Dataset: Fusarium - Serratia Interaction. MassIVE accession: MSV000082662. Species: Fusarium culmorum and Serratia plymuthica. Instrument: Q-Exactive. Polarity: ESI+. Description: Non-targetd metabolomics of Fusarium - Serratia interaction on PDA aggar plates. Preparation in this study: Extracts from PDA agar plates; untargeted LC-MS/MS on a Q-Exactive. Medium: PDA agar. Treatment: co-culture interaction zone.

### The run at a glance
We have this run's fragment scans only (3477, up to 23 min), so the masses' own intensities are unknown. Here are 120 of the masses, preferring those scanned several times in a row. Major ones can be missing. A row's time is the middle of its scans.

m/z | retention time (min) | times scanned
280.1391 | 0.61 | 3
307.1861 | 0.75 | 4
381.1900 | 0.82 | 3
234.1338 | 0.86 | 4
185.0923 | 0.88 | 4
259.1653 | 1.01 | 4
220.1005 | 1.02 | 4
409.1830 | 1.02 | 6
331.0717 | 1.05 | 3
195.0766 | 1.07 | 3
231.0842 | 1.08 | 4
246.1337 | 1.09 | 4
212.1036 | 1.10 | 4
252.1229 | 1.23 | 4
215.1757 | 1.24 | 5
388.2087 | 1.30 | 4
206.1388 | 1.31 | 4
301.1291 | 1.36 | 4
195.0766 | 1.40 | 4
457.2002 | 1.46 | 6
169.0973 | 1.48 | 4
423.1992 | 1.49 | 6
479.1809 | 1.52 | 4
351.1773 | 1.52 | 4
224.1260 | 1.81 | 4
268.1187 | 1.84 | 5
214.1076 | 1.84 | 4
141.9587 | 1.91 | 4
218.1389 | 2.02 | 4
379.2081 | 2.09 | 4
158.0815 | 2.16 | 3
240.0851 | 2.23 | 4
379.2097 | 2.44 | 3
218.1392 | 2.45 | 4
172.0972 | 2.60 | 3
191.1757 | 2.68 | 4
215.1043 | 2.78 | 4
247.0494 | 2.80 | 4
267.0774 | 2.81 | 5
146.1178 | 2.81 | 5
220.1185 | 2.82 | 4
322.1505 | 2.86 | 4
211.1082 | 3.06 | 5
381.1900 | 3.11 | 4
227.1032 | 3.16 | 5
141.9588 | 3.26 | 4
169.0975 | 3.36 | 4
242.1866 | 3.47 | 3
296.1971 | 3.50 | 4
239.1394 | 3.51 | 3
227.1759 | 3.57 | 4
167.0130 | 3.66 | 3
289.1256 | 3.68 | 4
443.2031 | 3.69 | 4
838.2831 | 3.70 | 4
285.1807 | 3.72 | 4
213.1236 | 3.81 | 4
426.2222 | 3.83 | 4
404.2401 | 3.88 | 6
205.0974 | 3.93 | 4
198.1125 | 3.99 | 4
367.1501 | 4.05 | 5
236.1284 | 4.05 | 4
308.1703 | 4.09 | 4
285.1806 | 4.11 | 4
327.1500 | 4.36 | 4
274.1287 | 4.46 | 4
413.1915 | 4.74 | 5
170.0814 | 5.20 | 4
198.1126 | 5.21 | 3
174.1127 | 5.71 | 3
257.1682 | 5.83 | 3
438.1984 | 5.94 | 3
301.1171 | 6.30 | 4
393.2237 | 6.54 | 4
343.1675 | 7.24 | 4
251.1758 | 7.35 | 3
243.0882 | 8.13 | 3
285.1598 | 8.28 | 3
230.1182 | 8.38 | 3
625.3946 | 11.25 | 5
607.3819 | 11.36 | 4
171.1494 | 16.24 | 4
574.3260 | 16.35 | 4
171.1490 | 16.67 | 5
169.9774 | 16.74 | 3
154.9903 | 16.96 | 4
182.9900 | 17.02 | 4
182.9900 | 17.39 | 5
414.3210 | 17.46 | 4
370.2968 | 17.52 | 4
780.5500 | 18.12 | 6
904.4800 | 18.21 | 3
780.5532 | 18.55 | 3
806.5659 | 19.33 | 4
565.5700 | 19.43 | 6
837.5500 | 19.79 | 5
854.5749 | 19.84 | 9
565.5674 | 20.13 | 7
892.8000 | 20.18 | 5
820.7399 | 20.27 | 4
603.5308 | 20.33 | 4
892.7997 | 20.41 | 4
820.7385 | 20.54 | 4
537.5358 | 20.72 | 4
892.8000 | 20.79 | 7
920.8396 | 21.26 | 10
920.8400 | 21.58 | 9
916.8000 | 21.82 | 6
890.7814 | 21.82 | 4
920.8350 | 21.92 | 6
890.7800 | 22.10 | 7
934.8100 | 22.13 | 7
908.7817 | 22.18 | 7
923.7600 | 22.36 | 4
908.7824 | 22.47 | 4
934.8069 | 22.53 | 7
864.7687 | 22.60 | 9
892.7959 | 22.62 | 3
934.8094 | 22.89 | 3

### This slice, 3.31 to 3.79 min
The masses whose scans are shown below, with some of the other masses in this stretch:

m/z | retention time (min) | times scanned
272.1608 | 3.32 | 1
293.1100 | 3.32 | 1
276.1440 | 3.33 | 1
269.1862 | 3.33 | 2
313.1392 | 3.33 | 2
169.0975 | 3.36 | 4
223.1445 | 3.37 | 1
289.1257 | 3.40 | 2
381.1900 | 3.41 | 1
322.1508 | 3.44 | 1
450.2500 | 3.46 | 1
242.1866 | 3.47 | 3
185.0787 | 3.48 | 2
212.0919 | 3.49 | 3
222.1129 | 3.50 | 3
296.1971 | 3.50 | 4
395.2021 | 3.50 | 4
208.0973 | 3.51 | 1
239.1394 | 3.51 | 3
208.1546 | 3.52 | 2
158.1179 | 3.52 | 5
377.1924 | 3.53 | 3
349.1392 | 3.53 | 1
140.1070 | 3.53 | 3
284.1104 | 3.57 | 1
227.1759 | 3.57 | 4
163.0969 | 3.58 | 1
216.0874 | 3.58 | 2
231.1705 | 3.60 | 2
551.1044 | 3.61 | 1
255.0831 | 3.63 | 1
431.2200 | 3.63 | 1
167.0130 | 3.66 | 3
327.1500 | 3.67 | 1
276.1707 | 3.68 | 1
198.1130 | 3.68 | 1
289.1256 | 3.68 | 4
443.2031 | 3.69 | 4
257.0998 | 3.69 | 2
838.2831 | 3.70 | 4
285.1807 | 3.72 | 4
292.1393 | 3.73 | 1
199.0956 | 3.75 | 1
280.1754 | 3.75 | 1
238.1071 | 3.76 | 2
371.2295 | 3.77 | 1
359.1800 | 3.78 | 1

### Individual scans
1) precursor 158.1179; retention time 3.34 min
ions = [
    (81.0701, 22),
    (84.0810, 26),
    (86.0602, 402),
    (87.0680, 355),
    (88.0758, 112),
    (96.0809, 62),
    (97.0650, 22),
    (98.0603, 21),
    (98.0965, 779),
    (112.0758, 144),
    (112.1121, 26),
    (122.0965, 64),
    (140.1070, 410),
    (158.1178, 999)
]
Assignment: Composition C8H16NO2+; not identified further.
Peaks:
86.0602: C4H8NO+
88.0758: C4H10NO+
96.0809: C6H10N+
98.0965: C6H12N+
112.0758: C6H10NO+
122.0965: C8H12N+
140.1070: C8H14NO+
158.1178: precursor

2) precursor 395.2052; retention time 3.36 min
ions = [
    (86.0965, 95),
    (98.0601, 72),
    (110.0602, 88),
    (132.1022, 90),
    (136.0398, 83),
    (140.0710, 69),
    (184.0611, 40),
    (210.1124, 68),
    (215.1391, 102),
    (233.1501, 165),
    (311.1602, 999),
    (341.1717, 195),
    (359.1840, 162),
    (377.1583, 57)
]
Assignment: Likely formula C16H30N2O9 ([M+H]+, ion C16H31N2O9+). Likely class: Carboxylic acids and derivatives.
Peaks:
86.0965: C5H12N+
98.0601: C5H8NO+
110.0602: C6H8NO+
132.1022: C6H14NO2+
136.0398: C7H6NO2+
140.0710: C7H10NO2+
210.1124: C11H16NO3+
215.1391: C10H19N2O3+
233.1501: C10H21N2O4+
311.1602: C15H23N2O5+
341.1717: C16H25N2O6+

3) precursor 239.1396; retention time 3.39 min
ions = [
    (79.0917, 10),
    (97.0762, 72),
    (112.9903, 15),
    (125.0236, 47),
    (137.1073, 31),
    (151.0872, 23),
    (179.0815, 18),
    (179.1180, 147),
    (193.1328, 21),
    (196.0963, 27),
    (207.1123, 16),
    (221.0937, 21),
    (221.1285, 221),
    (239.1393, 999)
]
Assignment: Composition C12H19N2O3+; not identified further.
Peaks:
97.0762: C5H9N2+
125.0236: C6H5O3+
137.1073: C8H13N2+
151.0872: C8H11N2O+
179.0815: C9H11N2O2+
179.1180: C10H15N2O+
193.1328: C11H17N2O+
196.0963: C10H14NO3+
207.1123: C11H15N2O2+
221.1285: C12H17N2O2+
239.1393: precursor

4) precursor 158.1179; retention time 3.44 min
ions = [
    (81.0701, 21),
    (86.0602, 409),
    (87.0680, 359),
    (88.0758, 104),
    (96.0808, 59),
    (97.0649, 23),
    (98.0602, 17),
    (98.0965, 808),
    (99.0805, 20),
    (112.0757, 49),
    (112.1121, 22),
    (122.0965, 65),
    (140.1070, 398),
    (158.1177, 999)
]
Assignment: Composition C8H16NO2+; not identified further.
Peaks:
86.0602: C4H8NO+
88.0758: C4H10NO+
96.0808: C6H10N+
98.0965: C6H12N+
112.0757: C6H10NO+
122.0965: C8H12N+
140.1070: C8H14NO+
158.1177: precursor

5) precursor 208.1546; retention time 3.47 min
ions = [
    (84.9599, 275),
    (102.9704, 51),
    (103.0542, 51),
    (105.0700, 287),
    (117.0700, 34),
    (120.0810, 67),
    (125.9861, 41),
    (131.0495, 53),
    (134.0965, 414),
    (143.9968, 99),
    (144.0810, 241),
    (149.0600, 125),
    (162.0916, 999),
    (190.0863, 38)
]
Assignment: Tentative composition C9H22NO4+. This ion alone may not settle the call. Much of the strong signal is not assigned to this ion.

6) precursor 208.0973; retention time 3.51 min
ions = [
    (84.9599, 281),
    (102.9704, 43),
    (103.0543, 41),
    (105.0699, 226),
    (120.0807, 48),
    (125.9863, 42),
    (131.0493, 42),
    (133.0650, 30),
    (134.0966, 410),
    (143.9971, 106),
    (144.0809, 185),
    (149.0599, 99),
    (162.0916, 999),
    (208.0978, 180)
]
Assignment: Composition C11H14NO3+; not identified further.
Peaks:
103.0543: C8H7+
105.0699: C8H9+
120.0807: C8H10N+
131.0493: C9H7O+
134.0966: C9H12N+
144.0809: C10H10N+
149.0599: C9H9O2+
162.0916: C10H12NO+
208.0978: precursor

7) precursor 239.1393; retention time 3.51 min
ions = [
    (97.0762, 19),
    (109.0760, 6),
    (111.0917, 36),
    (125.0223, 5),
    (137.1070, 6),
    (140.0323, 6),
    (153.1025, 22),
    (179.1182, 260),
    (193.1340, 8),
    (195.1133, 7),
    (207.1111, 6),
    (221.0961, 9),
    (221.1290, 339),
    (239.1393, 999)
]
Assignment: Composition C12H19N2O3+; not identified further.
Peaks:
97.0762: C5H9N2+
111.0917: C6H11N2+
153.1025: C8H13N2O+
179.1182: C10H15N2O+
221.1290: C12H17N2O2+
239.1393: precursor

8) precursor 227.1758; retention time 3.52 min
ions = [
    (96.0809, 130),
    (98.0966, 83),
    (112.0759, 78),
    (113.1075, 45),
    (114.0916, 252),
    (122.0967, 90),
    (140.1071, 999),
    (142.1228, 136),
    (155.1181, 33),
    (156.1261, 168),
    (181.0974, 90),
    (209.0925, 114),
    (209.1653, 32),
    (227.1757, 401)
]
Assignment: Likely formula C12H22N2O2 ([M+H]+, ion C12H23N2O2+).
Peaks:
96.0809: C6H10N+
98.0966: C6H12N+
112.0759: C6H10NO+
113.1075: C6H13N2+
114.0916: C6H12NO+
122.0967: C8H12N+
140.1071: C8H14NO+
142.1228: C8H16NO+
227.1757: precursor

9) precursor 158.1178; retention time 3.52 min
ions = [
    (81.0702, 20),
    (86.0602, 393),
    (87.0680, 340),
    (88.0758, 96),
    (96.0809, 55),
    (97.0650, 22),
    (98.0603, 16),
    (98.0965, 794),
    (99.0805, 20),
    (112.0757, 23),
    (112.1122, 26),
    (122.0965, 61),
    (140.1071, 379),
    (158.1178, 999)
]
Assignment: Composition C8H16NO2+; not identified further.
Peaks:
86.0602: C4H8NO+
88.0758: C4H10NO+
96.0809: C6H10N+
98.0965: C6H12N+
122.0965: C8H12N+
140.1071: C8H14NO+
158.1178: precursor

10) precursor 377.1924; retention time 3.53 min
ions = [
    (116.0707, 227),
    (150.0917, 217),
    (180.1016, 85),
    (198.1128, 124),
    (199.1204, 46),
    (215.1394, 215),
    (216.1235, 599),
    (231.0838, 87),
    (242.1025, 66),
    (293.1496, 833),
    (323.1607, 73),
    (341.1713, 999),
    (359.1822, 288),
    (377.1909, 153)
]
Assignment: Likely formula C16H28N2O8 ([M+H]+, ion C16H29N2O8+). Likely class: Carboxylic acids and derivatives.
Peaks:
116.0707: C5H10NO2+
150.0917: C9H12NO+
180.1016: C10H14NO2+
198.1128: C10H16NO3+
215.1394: C10H19N2O3+
216.1235: C10H18NO4+
231.0838: C5H15N2O8+
242.1025: C11H16NO5+
293.1496: C15H21N2O4+
323.1607: C16H23N2O5+
341.1713: C16H25N2O6+
359.1822: C16H27N2O7+
377.1909: precursor
Structure candidates for C16H28N2O8 [M+H]+, most likely first:
CC(C)C(NCC(=O)C(O)C(O)C(O)CO)C(=O)N1CCCC1C(=O)O (in silico), p=9%
CC(C)C(NCC1(O)OC(CO)C(O)C1O)C(=O)N1CCCC1C(=O)O (in silico), p=5%
not listed, p=86%

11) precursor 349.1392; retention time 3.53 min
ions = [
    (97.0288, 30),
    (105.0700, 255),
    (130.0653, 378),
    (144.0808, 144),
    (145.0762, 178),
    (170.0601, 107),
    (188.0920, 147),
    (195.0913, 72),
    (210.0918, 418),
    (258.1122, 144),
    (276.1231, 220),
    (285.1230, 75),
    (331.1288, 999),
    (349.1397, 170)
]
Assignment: Likely formula C17H20N2O6 ([M+H]+, ion C17H21N2O6+).
Peaks:
105.0700: C8H9+
130.0653: C9H8N+
144.0808: C10H10N+
145.0762: C9H9N2+
170.0601: C11H8NO+
188.0920: C8H14NO4+
195.0913: C13H11N2+
210.0918: C14H12NO+
258.1122: C15H16NO3+
276.1231: C15H18NO4+
285.1230: C16H17N2O3+
331.1288: C17H19N2O5+
349.1397: precursor
Structure candidates for C17H20N2O6 [M+H]+, most likely first:
O=CC(O)C(O)CC(O)C1NC(C(=O)O)Cc2c1[nH]c1ccccc21 (in silico), p=12%
not listed, p=88%

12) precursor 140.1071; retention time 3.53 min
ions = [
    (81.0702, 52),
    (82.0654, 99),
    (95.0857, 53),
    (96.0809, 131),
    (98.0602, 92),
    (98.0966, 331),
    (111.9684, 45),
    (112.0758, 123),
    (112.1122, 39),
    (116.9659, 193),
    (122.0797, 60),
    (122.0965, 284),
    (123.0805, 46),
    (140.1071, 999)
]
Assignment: Likely formula C8H13NO ([M+H]+, ion C8H14NO+).
Peaks:
81.0702: C6H9+
82.0654: C5H8N+
95.0857: C7H11+
96.0809: C6H10N+
98.0602: C5H8NO+
98.0966: C6H12N+
112.0758: C6H10NO+
112.1122: C7H14N+
122.0965: C8H12N+
123.0805: C8H11O+
140.1071: precursor
Structure candidates for C8H13NO [M+H]+, most likely first:
1-(2,3,4,5-tetrahydropyridin-6-yl)propan-2-one, CC(=O)CC1=NCCCC1, p=13%
1-(1-methylpyrrolidin-2-ylidene)propan-2-one, CC(=O)C=C1CCCN1C, p=6%
not listed, p=81%

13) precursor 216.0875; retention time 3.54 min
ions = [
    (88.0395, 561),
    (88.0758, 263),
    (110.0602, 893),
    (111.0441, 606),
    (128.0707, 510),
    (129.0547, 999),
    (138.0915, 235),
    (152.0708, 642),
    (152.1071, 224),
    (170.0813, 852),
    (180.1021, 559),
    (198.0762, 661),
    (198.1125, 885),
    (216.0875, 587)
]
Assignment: Composition C9H14NO5+; not identified further. May be an in-source fragment.
Peaks:
88.0395: C3H6NO2+
88.0758: C4H10NO+
110.0602: C6H8NO+
111.0441: C6H7O2+
128.0707: C6H10NO2+
129.0547: C6H9O3+
138.0915: C8H12NO+
152.0708: C8H10NO2+
170.0813: C8H12NO3+
198.0762: C9H12NO4+
216.0875: precursor

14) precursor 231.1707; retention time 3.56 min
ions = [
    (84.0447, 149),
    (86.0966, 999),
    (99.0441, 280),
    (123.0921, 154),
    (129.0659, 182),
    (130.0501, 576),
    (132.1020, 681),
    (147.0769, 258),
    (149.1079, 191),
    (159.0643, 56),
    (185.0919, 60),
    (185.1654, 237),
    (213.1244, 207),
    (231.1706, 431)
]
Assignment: Likely formula C11H22N2O3 ([M+H]+, ion C11H23N2O3+). Likely class: Carboxylic acids and derivatives.
Peaks:
84.0447: C4H6NO+
86.0966: C5H12N+
99.0441: C5H7O2+
123.0921: C7H11N2+
129.0659: C5H9N2O2+
130.0501: C5H8NO3+
132.1020: C6H14NO2+
147.0769: C5H11N2O3+
149.1079: C9H13N2+
185.1654: C10H21N2O+
231.1706: precursor
Structure candidates for C11H22N2O3 [M+H]+, most likely first:
2-(5-aminopentanoylamino)-4-methylpentanoic acid, CC(C)CC(NC(=O)CCCCN)C(=O)O, p=9%
Valylleucine, CC(C)CC(NC(=O)C(N)C(C)C)C(=O)O, p=5%
ValylIsoleucine, CCC(C)C(NC(=O)C(N)C(C)C)C(=O)O, p=4%
not listed, p=82%

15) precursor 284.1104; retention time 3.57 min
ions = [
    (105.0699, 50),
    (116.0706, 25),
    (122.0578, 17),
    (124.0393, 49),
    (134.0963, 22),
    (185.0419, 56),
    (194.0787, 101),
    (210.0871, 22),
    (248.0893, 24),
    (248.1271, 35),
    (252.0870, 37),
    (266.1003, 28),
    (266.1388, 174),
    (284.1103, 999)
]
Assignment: Tentative composition C11H19NNaO6+.
Peaks:
105.0699: C8H9+
116.0706: C5H10NO2+
122.0578: C5H9NNaO+
124.0393: C6H6NO2+
134.0963: C9H12N+
185.0419: C6H10NaO5+
194.0787: C8H13NNaO3+
266.1003: C11H17NNaO5+
284.1103: precursor

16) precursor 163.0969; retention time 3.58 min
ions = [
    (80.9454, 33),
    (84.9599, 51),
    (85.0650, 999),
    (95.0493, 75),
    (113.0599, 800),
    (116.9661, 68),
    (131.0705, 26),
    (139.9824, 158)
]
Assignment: Likely formula C7H14O4 ([M+H]+, ion C7H15O4+).
Peaks:
85.0650: C5H9O+
95.0493: C6H7O+
113.0599: C6H9O2+

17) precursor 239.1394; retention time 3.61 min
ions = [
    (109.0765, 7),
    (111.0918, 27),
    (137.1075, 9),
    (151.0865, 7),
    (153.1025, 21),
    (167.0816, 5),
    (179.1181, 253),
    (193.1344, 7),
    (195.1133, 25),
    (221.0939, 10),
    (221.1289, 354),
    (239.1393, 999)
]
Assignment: Composition C12H19N2O3+; not identified further.
Peaks:
111.0918: C6H11N2+
153.1025: C8H13N2O+
179.1181: C10H15N2O+
195.1133: C10H15N2O2+
221.1289: C12H17N2O2+
239.1393: precursor

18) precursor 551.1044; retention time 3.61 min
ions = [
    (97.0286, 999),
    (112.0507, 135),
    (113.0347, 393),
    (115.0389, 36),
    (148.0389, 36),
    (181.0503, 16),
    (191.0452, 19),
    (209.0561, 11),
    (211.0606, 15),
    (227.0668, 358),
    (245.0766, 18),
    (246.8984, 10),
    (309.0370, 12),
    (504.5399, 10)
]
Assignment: Composition C18H24N4O14P+; not identified further. Likely class: Pyrimidine nucleotides.
Peaks:
97.0286: C5H5O2+
112.0507: C4H6N3O+
113.0347: C4H5N2O2+
227.0668: C9H11N2O5+

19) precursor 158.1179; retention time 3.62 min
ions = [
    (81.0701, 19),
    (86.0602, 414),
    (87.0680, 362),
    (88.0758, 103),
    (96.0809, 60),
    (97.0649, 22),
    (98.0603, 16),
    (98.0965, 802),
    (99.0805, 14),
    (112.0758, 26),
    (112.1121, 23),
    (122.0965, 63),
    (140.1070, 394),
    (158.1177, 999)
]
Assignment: Composition C8H16NO2+; not identified further.
Peaks:
86.0602: C4H8NO+
88.0758: C4H10NO+
96.0809: C6H10N+
98.0965: C6H12N+
122.0965: C8H12N+
140.1070: C8H14NO+
158.1177: precursor

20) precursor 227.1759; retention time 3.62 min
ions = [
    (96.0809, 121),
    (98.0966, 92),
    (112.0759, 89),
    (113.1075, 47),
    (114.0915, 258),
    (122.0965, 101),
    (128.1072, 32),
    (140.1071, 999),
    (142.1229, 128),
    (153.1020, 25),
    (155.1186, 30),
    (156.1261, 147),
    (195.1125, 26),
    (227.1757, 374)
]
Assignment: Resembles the [M+H]+ spectrum of a known compound (CCCC(=O)NCCCCNC(C)=O, m/z 201.1598); the precursor differs by +C2H2. Formula C12H22N2O2, [M+H]+. The scaffold is a hypothesis.
Peaks:
96.0809: C6H10N+
98.0966: C6H12N+
112.0759: C6H10NO+
114.0915: C6H12NO+
128.1072: C7H14NO+
140.1071: C8H14NO+
142.1229: C8H16NO+
155.1186: C8H15N2O+
227.1757: precursor

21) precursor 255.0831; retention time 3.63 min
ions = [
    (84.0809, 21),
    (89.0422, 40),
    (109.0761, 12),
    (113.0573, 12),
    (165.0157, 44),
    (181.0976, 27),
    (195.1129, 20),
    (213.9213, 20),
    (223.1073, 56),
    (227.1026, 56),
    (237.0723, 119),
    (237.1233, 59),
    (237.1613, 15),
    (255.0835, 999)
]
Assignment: Mass differences fit H2O to 237.0723.

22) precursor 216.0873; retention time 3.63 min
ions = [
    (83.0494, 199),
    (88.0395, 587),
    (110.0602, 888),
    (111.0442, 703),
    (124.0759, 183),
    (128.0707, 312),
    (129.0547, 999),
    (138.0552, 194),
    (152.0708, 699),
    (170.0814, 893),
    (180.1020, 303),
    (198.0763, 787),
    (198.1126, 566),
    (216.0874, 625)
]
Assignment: Composition C9H14NO5+; not identified further. May be an in-source fragment.
Peaks:
83.0494: C5H7O+
88.0395: C3H6NO2+
110.0602: C6H8NO+
111.0442: C6H7O2+
124.0759: C7H10NO+
128.0707: C6H10NO2+
129.0547: C6H9O3+
138.0552: C7H8NO2+
152.0708: C8H10NO2+
170.0814: C8H12NO3+
198.0763: C9H12NO4+
216.0874: precursor

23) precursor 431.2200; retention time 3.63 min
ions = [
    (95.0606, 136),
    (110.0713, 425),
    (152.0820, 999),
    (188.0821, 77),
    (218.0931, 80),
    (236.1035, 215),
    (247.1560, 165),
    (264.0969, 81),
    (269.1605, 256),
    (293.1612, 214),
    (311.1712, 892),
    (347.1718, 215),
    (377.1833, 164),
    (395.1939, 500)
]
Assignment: Fragments with one fitting formula: 110.0713 C5H8N3+, 95.0606 C5H7N2+.

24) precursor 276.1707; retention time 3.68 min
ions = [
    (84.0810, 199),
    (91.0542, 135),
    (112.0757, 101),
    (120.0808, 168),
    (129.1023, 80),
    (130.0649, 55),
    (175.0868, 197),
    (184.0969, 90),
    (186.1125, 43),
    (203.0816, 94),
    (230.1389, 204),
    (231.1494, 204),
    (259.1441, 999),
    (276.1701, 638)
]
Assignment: Composition C15H22N3O2+; not identified further. Likely class: Carboxylic acids and derivatives.
Peaks:
84.0810: C5H10N+
91.0542: C7H7+
112.0757: C6H10NO+
120.0808: C8H10N+
129.1023: C6H13N2O+
130.0649: C9H8N+
175.0868: C10H11N2O+
203.0816: C11H11N2O2+
231.1494: C14H19N2O+
259.1441: C15H19N2O2+
276.1701: precursor
Structure candidates for C15H21N3O2 [M+H]+, most likely first:
3-(4-aminobutyl)-6-benzylpiperazine-2,5-dione, NCCCCC1NC(=O)C(Cc2ccccc2)NC1=O, p=41%
not listed, p=59%

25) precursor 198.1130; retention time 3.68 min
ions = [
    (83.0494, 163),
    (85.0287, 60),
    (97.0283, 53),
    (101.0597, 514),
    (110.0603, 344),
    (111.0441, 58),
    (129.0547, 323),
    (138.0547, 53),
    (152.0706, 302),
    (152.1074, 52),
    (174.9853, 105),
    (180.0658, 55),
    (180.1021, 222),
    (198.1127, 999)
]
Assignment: Composition C10H16NO3+; not identified further.
Peaks:
83.0494: C5H7O+
85.0287: C4H5O2+
97.0283: C5H5O2+
101.0597: C5H9O2+
110.0603: C6H8NO+
111.0441: C6H7O2+
129.0547: C6H9O3+
138.0547: C7H8NO2+
152.0706: C8H10NO2+
152.1074: C9H14NO+
180.1021: C10H14NO2+
198.1127: precursor

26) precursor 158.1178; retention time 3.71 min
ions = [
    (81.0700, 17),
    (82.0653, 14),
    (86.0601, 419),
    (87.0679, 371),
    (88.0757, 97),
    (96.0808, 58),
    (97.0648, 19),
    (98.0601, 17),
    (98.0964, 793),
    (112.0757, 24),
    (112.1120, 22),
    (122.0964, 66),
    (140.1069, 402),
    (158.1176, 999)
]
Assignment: Likely formula C8H15NO2 ([M+H]+, ion C8H16NO2+).
Peaks:
86.0601: C4H8NO+
88.0757: C4H10NO+
96.0808: C6H10N+
98.0964: C6H12N+
122.0964: C8H12N+
140.1069: C8H14NO+
158.1176: precursor

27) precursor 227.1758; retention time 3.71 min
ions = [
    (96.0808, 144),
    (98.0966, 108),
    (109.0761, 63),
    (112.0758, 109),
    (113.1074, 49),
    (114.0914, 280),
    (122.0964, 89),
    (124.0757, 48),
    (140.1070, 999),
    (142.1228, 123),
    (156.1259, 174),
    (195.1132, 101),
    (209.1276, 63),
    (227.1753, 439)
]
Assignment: Composition C12H23N2O2+; not identified further.
Peaks:
96.0808: C6H10N+
98.0966: C6H12N+
109.0761: C6H9N2+
112.0758: C6H10NO+
113.1074: C6H13N2+
114.0914: C6H12NO+
122.0964: C8H12N+
124.0757: C7H10NO+
140.1070: C8H14NO+
142.1228: C8H16NO+
227.1753: precursor

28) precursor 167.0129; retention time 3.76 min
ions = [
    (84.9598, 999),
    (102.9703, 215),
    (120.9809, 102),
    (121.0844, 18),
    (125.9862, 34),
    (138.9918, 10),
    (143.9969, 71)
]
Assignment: Reads as inorganic or metal-containing ion.

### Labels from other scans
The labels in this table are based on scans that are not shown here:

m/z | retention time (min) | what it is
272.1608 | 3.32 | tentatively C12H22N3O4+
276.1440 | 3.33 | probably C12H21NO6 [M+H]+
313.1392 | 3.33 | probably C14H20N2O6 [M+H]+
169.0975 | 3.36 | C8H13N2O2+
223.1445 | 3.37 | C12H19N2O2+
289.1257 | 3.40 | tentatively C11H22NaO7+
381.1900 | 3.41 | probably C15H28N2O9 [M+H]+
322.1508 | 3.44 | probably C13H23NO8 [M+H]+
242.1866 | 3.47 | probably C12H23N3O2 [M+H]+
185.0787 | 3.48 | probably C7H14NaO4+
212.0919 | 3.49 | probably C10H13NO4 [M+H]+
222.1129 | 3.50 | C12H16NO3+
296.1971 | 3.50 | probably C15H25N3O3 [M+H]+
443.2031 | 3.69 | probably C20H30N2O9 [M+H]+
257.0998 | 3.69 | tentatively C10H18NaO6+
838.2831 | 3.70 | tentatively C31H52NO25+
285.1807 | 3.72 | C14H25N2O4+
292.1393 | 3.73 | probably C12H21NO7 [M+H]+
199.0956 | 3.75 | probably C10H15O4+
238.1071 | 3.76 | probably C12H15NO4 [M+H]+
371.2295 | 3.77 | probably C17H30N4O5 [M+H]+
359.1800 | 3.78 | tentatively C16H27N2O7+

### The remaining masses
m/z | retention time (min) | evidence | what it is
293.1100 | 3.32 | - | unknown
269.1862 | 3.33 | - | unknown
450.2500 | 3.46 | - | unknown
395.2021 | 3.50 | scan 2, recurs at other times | probably C16H30N2O9 [M+H]+ (perhaps background, or a peak's tail)
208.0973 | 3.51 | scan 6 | C11H14NO3+
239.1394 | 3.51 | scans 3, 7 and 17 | C12H19N2O3+
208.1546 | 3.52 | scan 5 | tentatively C9H22NO4+ (the spectrum may be mixed)
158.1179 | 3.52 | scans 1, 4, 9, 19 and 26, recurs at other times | probably C8H15NO2 [M+H]+ (perhaps background, or a peak's tail)
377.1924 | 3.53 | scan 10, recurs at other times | probably C16H28N2O8 [M+H]+ (perhaps background, or a peak's tail)
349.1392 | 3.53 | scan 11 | probably C17H20N2O6 [M+H]+
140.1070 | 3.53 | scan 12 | probably C8H13NO [M+H]+
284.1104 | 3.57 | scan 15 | tentatively C11H19NNaO6+
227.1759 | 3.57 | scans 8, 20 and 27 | probably C12H22N2O2 [M+H]+
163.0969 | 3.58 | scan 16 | probably C7H14O4 [M+H]+
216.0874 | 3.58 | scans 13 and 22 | C9H14NO5+
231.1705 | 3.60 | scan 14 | probably C11H22N2O3 [M+H]+
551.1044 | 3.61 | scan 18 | C18H24N4O14P+
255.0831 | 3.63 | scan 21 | unknown
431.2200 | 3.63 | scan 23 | unknown
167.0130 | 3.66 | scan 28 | probably an inorganic or metal-containing ion
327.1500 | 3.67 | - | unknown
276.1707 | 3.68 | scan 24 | C15H22N3O2+
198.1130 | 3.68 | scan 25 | C10H16NO3+
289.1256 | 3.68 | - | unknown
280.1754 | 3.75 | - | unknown